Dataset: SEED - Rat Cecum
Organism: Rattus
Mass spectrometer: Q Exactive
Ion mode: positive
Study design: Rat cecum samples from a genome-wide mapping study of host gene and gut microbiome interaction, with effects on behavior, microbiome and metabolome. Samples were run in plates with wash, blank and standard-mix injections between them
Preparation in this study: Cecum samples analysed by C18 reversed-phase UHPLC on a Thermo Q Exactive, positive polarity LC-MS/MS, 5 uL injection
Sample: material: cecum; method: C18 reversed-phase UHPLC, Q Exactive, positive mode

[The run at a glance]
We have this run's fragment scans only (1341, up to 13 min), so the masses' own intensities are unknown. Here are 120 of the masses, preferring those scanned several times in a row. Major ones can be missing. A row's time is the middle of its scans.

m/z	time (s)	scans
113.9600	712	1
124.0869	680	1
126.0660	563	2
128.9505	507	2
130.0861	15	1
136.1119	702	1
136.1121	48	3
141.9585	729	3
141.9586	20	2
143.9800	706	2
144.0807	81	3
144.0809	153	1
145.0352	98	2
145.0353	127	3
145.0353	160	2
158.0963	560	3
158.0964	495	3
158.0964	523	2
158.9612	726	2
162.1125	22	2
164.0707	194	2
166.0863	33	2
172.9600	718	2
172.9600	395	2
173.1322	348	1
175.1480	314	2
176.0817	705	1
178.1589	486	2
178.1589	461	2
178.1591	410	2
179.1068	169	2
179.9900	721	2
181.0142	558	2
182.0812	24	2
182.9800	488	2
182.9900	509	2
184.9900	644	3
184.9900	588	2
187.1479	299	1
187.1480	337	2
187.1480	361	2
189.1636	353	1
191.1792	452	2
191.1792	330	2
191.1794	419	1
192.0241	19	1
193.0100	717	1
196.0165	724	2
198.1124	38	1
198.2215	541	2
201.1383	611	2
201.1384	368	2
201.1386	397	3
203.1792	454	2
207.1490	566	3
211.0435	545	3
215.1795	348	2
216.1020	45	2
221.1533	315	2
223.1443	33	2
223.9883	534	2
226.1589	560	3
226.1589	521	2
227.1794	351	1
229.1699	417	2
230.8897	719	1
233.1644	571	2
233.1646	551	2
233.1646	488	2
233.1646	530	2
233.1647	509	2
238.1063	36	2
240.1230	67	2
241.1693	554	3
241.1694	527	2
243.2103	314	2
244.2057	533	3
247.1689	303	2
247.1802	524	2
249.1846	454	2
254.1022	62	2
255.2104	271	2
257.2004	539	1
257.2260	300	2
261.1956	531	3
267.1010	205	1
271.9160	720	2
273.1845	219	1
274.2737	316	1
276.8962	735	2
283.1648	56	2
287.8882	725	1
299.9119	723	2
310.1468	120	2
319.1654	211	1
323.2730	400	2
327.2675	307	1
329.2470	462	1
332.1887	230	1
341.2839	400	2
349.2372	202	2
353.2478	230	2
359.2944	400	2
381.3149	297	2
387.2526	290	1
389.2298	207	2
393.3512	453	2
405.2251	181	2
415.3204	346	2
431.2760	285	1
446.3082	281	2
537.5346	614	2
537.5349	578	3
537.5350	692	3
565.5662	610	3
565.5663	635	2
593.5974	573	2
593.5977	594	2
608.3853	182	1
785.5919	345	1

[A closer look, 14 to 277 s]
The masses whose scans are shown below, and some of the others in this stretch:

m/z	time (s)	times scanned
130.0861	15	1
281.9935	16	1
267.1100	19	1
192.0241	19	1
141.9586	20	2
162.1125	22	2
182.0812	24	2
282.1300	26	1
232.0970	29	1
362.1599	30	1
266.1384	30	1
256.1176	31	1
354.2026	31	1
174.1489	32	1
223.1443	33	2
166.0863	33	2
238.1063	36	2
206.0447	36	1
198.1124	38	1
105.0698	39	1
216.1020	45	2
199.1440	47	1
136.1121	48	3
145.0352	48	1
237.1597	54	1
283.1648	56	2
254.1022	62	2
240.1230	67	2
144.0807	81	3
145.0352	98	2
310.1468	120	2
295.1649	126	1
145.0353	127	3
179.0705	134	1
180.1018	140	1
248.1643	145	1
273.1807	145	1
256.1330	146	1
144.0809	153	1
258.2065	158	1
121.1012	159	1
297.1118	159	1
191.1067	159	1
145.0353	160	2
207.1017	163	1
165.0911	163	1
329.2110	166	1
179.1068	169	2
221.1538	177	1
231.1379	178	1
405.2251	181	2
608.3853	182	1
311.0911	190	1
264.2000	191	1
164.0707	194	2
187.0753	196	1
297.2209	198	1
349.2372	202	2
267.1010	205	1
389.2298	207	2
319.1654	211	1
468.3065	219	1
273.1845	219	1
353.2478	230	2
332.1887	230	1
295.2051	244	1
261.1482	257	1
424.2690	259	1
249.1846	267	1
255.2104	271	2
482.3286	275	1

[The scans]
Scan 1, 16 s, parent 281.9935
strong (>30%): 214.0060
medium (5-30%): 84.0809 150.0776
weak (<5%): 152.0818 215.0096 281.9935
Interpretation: No formula scored well. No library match.

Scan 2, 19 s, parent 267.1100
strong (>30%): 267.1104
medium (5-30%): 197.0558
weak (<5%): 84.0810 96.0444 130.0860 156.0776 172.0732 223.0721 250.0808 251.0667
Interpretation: Low-mass fragments fit 130.0860 C6H12NO2+, 96.0444 C5H6NO+, 84.0810 C5H10N+. Possible markers: 84.0810 (lysine or pipecolate immonium). No formula scored well. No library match.

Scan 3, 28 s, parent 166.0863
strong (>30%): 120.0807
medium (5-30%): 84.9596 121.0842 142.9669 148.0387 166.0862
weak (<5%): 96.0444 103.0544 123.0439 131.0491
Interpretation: Composition C9H12NO2+; not identified further.
Peaks: 166.0862 C9H12NO2+ precursor; 123.0439 C7H7O2+ loss of C2H5N; 120.0807 C8H10N+ loss of CH2O2; 103.0544 C8H7+ loss of CH5NO2

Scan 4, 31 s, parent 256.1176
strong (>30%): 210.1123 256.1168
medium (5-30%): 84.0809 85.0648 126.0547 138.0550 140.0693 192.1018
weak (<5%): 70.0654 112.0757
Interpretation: Likely formula C12H17NO5 ([M+H]+, ion C12H18NO5+).
Peaks: 256.1168 C12H18NO5+ precursor; 210.1123 C11H16NO3+ loss of CH2O2; 192.1018 C11H14NO2+ loss of CH2O2 + H2O; 138.0550 C7H8NO2+; 126.0547 C6H8NO2+; 112.0757 C6H10NO+; 85.0648 C5H9O+; 84.0809 C5H10N+; 70.0654 C4H8N+

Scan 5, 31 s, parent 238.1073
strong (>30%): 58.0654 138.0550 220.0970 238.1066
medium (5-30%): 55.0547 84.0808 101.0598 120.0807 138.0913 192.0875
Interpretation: Likely formula C12H15NO4 ([M+H]+, ion C12H16NO4+).
Peaks: 238.1066 C12H16NO4+ precursor; 220.0970 C12H14NO3+ loss of H2O; 138.0913 C8H12NO+; 138.0550 C7H8NO2+; 120.0807 C8H10N+; 101.0598 C5H9O2+; 84.0808 C5H10N+; 58.0654 C3H8N+; 55.0547 C4H7+
Chance of each structure for C12H15NO4 [M+H]+: 0.15 4-(4-carboxybutylamino)benzoic acid, O=C(O)CCCCNc1ccc(C(=O)O)cc1; 0.85 none of these

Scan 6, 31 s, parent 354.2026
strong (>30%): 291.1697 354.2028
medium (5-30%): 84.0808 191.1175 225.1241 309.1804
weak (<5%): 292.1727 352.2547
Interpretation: Best ion formula, uncertain: C17H28N3O5+.
Peaks: 354.2028 C17H28N3O5+ precursor; 309.1804 C16H25N2O4+ loss of CH3NO; 291.1697 C16H23N2O3+ loss of CH5NO2; 225.1241 C11H17N2O3+; 191.1175 C11H15N2O+; 84.0808 C5H10N+

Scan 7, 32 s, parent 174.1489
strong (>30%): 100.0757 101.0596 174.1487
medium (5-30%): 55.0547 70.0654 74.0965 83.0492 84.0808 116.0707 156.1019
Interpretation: Likely formula C9H19NO2 ([M+H]+, ion C9H20NO2+).
Peaks: 174.1487 C9H20NO2+ precursor; 116.0707 C5H10NO2+ loss of C4H10; 101.0596 C5H9O2+ loss of C4H11N; 100.0757 C5H10NO+ loss of C4H10O; 84.0808 C5H10N+ loss of C4H10O2; 83.0492 C5H7O+; 74.0965 C4H12N+; 70.0654 C4H8N+; 55.0547 C4H7+

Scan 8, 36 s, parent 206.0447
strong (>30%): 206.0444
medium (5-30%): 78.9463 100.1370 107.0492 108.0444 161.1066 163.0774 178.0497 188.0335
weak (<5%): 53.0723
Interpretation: Composition C10H8NO4+; not identified further.
Peaks: 206.0444 C10H8NO4+ precursor; 188.0335 C10H6NO3+ loss of H2O; 178.0497 C9H8NO3+ loss of CO; 108.0444 C6H6NO+ loss of C4H2O3; 107.0492 C7H7O+ loss of C3HNO3
Chance of each structure for C10H7NO4 [M+H]+: 0.17 (8-hydroxy-4-oxo-1H-quinolin-2-yl) formate, O=COc1cc(=O)c2cccc(O)c2[nH]1; 0.11 3-methyl-2-oxopyrano[2,3-b]pyridine-6-carboxylic acid, Cc1cc2cc(C(=O)O)cnc2oc1=O; 0.08 8-hydroxy-4-methyl-1H-quinoline-2,5,6-trione, Cc1cc(=O)[nH]c2c1C(=O)C(=O)C=C2O; 0.07 8-hydroxy-4-oxoquinolizine-2-carboxylic acid, O=C(O)c1cc(=O)n2ccc(O)cc2c1; 0.57 none of these

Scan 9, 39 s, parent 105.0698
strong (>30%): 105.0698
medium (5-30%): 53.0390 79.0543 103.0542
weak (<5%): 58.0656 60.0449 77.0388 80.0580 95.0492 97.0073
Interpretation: Composition C8H9+; not identified further.
Peaks: 105.0698 C8H9+ precursor; 79.0543 C6H7+ loss of C2H2; 53.0390 C4H5+ loss of C4H4

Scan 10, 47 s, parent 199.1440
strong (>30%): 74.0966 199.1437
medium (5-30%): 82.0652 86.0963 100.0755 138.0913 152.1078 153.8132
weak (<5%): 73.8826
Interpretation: Composition C10H19N2O2+; not identified further.
Peaks: 199.1437 C10H19N2O2+ precursor; 152.1078 C9H14NO+ loss of CH5NO; 138.0913 C8H12NO+ loss of C2H7NO; 100.0755 C5H10NO+ loss of C5H9NO; 86.0963 C5H12N+; 82.0652 C5H8N+; 74.0966 C4H12N+
Chance of each structure for C10H15NO2 [M+NH4]+: 0.23 Etilefrine, CCNCC(O)c1cccc(O)c1; 0.77 none of these

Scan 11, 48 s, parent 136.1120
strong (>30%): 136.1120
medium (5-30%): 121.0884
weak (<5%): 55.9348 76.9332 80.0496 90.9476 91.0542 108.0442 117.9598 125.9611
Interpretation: Composition C9H14N+; not identified further.
Peaks: 136.1120 C9H14N+ precursor; 121.0884 C8H11N+•; 91.0542 C7H7+ loss of C2H7N; 80.0496 C5H6N+ loss of C4H8

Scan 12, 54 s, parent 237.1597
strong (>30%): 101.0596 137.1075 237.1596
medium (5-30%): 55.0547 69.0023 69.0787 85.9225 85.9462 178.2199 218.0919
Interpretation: Composition C13H21N2O2+; not identified further.
Peaks: 237.1596 C13H21N2O2+ precursor; 137.1075 C8H13N2+; 101.0596 C5H9O2+; 55.0547 C4H7+

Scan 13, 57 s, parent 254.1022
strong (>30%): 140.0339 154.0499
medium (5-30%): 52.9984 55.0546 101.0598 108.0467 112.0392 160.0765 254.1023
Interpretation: Composition C12H16NO5+; not identified further. Class: Pyridines and derivatives.
Peaks: 254.1023 C12H16NO5+ precursor; 160.0765 C10H10NO+ loss of C2H6O4; 154.0499 C7H8NO3+; 140.0339 C6H6NO3+; 112.0392 C5H6NO2+; 101.0598 C5H9O2+; 55.0546 C4H7+

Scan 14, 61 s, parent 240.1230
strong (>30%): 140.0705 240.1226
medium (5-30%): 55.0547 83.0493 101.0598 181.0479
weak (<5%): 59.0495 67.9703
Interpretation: Composition C12H18NO4+; not identified further.
Peaks: 240.1226 C12H18NO4+ precursor; 140.0705 C7H10NO2+; 101.0598 C5H9O2+; 83.0493 C5H7O+; 59.0495 C3H7O+; 55.0547 C4H7+
Chance of each structure for C12H17NO4 [M+H]+: 0.17 CCc1c(O)c(=O)ccn1CCCCC(=O)O (in silico); 0.83 none of these

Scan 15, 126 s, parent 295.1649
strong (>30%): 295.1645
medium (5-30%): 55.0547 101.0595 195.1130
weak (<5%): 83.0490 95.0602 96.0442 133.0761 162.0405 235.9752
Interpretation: Composition C15H23N2O4+; not identified further.
Peaks: 295.1645 C15H23N2O4+ precursor; 195.1130 C10H15N2O2+; 133.0761 C8H9N2+; 101.0595 C5H9O2+; 96.0442 C5H6NO+; 95.0602 C5H7N2+; 83.0490 C5H7O+; 55.0547 C4H7+

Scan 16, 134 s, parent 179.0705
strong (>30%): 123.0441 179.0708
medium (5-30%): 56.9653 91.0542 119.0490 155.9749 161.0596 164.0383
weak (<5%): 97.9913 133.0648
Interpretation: Likely formula C10H10O3 ([M+H]+, ion C10H11O3+).
Peaks: 179.0708 C10H11O3+ precursor; 161.0596 C10H9O2+ loss of H2O; 133.0648 C9H9O+ loss of CH2O2; 123.0441 C7H7O2+ loss of C3H4O; 119.0490 C8H7O+ loss of C2H4O2; 91.0542 C7H7+ loss of C3H4O3
Chance of each structure for C10H10O3 [M+H]+: 0.17 5,6-dihydroxy-2-methyl-2,3-dihydroinden-1-one, CC1Cc2cc(O)c(O)cc2C1=O; 0.04 3-(3,4-dihydroxyphenyl)-2-methylprop-2-enal, CC(C=O)=Cc1ccc(O)c(O)c1; 0.03 6,7-dihydroxy-3,4-dihydro-2H-naphthalen-1-one, O=C1CCCc2cc(O)c(O)cc21; 0.76 none of these

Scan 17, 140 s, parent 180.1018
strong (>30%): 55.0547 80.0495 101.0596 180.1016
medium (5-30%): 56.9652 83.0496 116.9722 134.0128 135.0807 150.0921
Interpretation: Composition C10H14NO2+; not identified further.
Peaks: 180.1016 C10H14NO2+ precursor; 150.0921 C9H12NO+ loss of CH2O; 135.0807 C9H11O+ loss of CH3NO; 101.0596 C5H9O2+ loss of C5H5N; 83.0496 C5H7O+ loss of C5H7NO; 80.0495 C5H6N+; 55.0547 C4H7+
Chance of each structure for C10H14NO2 [M]+: 0.29 carboxybutylpyridinium, O=C(O)CCCC[n+]1ccccc1; 0.71 none of these

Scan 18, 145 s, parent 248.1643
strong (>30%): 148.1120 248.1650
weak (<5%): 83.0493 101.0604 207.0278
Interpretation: Composition C15H22NO2+; not identified further.
Peaks: 248.1650 C15H22NO2+ precursor; 148.1120 C10H14N+; 101.0604 C5H9O2+; 83.0493 C5H7O+

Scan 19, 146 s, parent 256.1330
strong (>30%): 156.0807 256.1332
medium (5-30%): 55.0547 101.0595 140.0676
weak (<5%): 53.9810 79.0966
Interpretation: Likely formula C16H18NO2 ([M]+, ion C16H18NO2+).
Peaks: 256.1332 C16H18NO2+ precursor; 156.0807 C11H10N+; 101.0595 C5H9O2+; 55.0547 C4H7+
Chance of each structure for C16H18NO2 [M]+: 0.18 O=C(O)CCCC[n+]1ccc(-c2ccccc2)cc1 (in silico); 0.03 O=C(O)CCCC[n+]1cccc(-c2ccccc2)c1 (in silico); 0.79 none of these

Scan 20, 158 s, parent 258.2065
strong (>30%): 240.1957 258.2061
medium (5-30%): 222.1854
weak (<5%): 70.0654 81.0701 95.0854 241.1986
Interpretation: Likely formula C14H27NO3 ([M+H]+, ion C14H28NO3+).
Peaks: 258.2061 C14H28NO3+ precursor; 240.1957 C14H26NO2+ loss of H2O; 222.1854 C14H24NO+ loss of 2 H2O; 70.0654 C4H8N+
Chance of each structure for C14H27NO3 [M+H]+: 0.21 CC1NC(CCCCCCCC(=O)O)CCC1O; 0.79 none of these

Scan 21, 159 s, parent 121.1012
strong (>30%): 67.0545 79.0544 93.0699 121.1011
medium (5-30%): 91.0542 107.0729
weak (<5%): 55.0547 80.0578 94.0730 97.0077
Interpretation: Composition C9H13+; not identified further.
Peaks: 121.1011 C9H13+ precursor; 93.0699 C7H9+ loss of C2H4; 91.0542 C7H7+ loss of C2H6; 79.0544 C6H7+ loss of C3H6; 67.0545 C5H7+ loss of C4H6; 55.0547 C4H7+ loss of C5H6

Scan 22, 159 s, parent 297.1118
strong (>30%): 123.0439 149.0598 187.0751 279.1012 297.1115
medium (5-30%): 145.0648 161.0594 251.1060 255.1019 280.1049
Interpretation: Composition C18H17O4+; not identified further.
Peaks: 297.1115 C18H17O4+ precursor; 279.1012 C18H15O3+ loss of H2O; 255.1019 C16H15O3+ loss of C2H2O; 251.1060 C17H15O2+ loss of CH2O2; 187.0751 C12H11O2+; 161.0594 C10H9O2+; 149.0598 C9H9O2+; 145.0648 C10H9O+; 123.0439 C7H7O2+

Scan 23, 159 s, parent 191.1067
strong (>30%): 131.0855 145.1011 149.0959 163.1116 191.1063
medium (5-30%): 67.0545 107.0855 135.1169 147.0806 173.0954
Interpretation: Composition C12H15O2+; not identified further.
Peaks: 191.1063 C12H15O2+ precursor; 173.0954 C12H13O+ loss of H2O; 163.1116 C11H15O+ loss of CO; 149.0959 C10H13O+ loss of C2H2O; 147.0806 C10H11O+ loss of C2H4O; 145.1011 C11H13+ loss of CH2O2; 135.1169 C10H15+ loss of C2O2; 131.0855 C10H11+ loss of C2H4O2; 107.0855 C8H11+ loss of C4H4O2; 67.0545 C5H7+

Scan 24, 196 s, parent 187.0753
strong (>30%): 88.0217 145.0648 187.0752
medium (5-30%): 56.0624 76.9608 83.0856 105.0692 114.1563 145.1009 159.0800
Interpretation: Composition C12H11O2+; not identified further.
Peaks: 187.0752 C12H11O2+ precursor; 159.0800 C11H11O+ loss of CO; 145.0648 C10H9O+ loss of C2H2O; 105.0692 C8H9+ loss of C4H2O2

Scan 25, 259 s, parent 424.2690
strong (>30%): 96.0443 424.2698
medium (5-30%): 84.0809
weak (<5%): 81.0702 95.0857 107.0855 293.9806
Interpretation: Best ion formula, uncertain: C23H38NO6+.
Peaks: 424.2698 C23H38NO6+ precursor; 107.0855 C8H11+; 96.0443 C5H6NO+; 95.0857 C7H11+; 84.0809 C5H10N+; 81.0702 C6H9+

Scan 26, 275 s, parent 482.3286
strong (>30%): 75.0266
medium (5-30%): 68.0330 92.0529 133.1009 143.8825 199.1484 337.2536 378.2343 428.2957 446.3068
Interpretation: Composition C27H48NO4S+; not identified further.
Peaks: 337.2536 C24H33O+; 199.1484 C15H19+; 133.1009 C10H13+; 92.0529 C3H10NS+; 75.0266 C3H7S+

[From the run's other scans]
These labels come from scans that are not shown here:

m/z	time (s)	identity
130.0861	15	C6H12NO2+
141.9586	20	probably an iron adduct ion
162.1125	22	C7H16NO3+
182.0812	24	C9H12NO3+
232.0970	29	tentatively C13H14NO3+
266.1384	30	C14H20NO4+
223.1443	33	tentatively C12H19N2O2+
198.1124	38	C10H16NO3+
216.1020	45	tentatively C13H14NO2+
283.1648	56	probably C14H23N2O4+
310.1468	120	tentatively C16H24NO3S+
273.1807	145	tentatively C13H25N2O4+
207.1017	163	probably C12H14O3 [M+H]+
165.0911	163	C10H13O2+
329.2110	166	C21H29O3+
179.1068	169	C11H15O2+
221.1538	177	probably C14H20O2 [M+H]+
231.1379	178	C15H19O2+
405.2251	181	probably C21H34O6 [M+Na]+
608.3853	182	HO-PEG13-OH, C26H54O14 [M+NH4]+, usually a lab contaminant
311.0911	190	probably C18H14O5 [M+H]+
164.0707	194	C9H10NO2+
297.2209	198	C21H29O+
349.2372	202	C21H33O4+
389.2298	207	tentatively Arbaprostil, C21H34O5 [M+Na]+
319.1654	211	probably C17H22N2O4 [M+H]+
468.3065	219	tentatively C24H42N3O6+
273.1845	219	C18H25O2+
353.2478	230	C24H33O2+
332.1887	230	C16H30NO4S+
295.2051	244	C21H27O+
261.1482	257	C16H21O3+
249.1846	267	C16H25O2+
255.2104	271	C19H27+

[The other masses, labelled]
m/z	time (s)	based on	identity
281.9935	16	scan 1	unknown
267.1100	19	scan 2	unknown
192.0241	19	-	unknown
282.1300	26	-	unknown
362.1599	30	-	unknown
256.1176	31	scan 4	probably C12H17NO5 [M+H]+
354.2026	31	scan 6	tentatively C17H28N3O5+
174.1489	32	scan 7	probably C9H19NO2 [M+H]+
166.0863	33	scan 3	C9H12NO2+
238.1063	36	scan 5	probably C12H15NO4 [M+H]+
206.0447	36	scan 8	C10H8NO4+
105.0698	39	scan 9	C8H9+
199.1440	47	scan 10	C10H19N2O2+
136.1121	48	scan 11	C9H14N+
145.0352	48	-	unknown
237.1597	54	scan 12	C13H21N2O2+
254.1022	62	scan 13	C12H16NO5+
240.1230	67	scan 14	C12H18NO4+
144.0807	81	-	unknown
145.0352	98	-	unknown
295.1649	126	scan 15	C15H23N2O4+
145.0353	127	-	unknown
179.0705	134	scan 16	probably C10H10O3 [M+H]+
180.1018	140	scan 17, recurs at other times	C10H14NO2+ (perhaps background, or a peak's tail)
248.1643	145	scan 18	C15H22NO2+
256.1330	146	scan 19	probably C16H18NO2 [M]+
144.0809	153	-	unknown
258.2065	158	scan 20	probably C14H27NO3 [M+H]+
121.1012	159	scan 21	C9H13+
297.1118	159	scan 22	C18H17O4+
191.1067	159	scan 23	C12H15O2+
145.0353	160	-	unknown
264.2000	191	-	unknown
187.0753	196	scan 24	C12H11O2+
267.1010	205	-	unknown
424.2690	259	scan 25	tentatively C23H38NO6+
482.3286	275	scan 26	C27H48NO4S+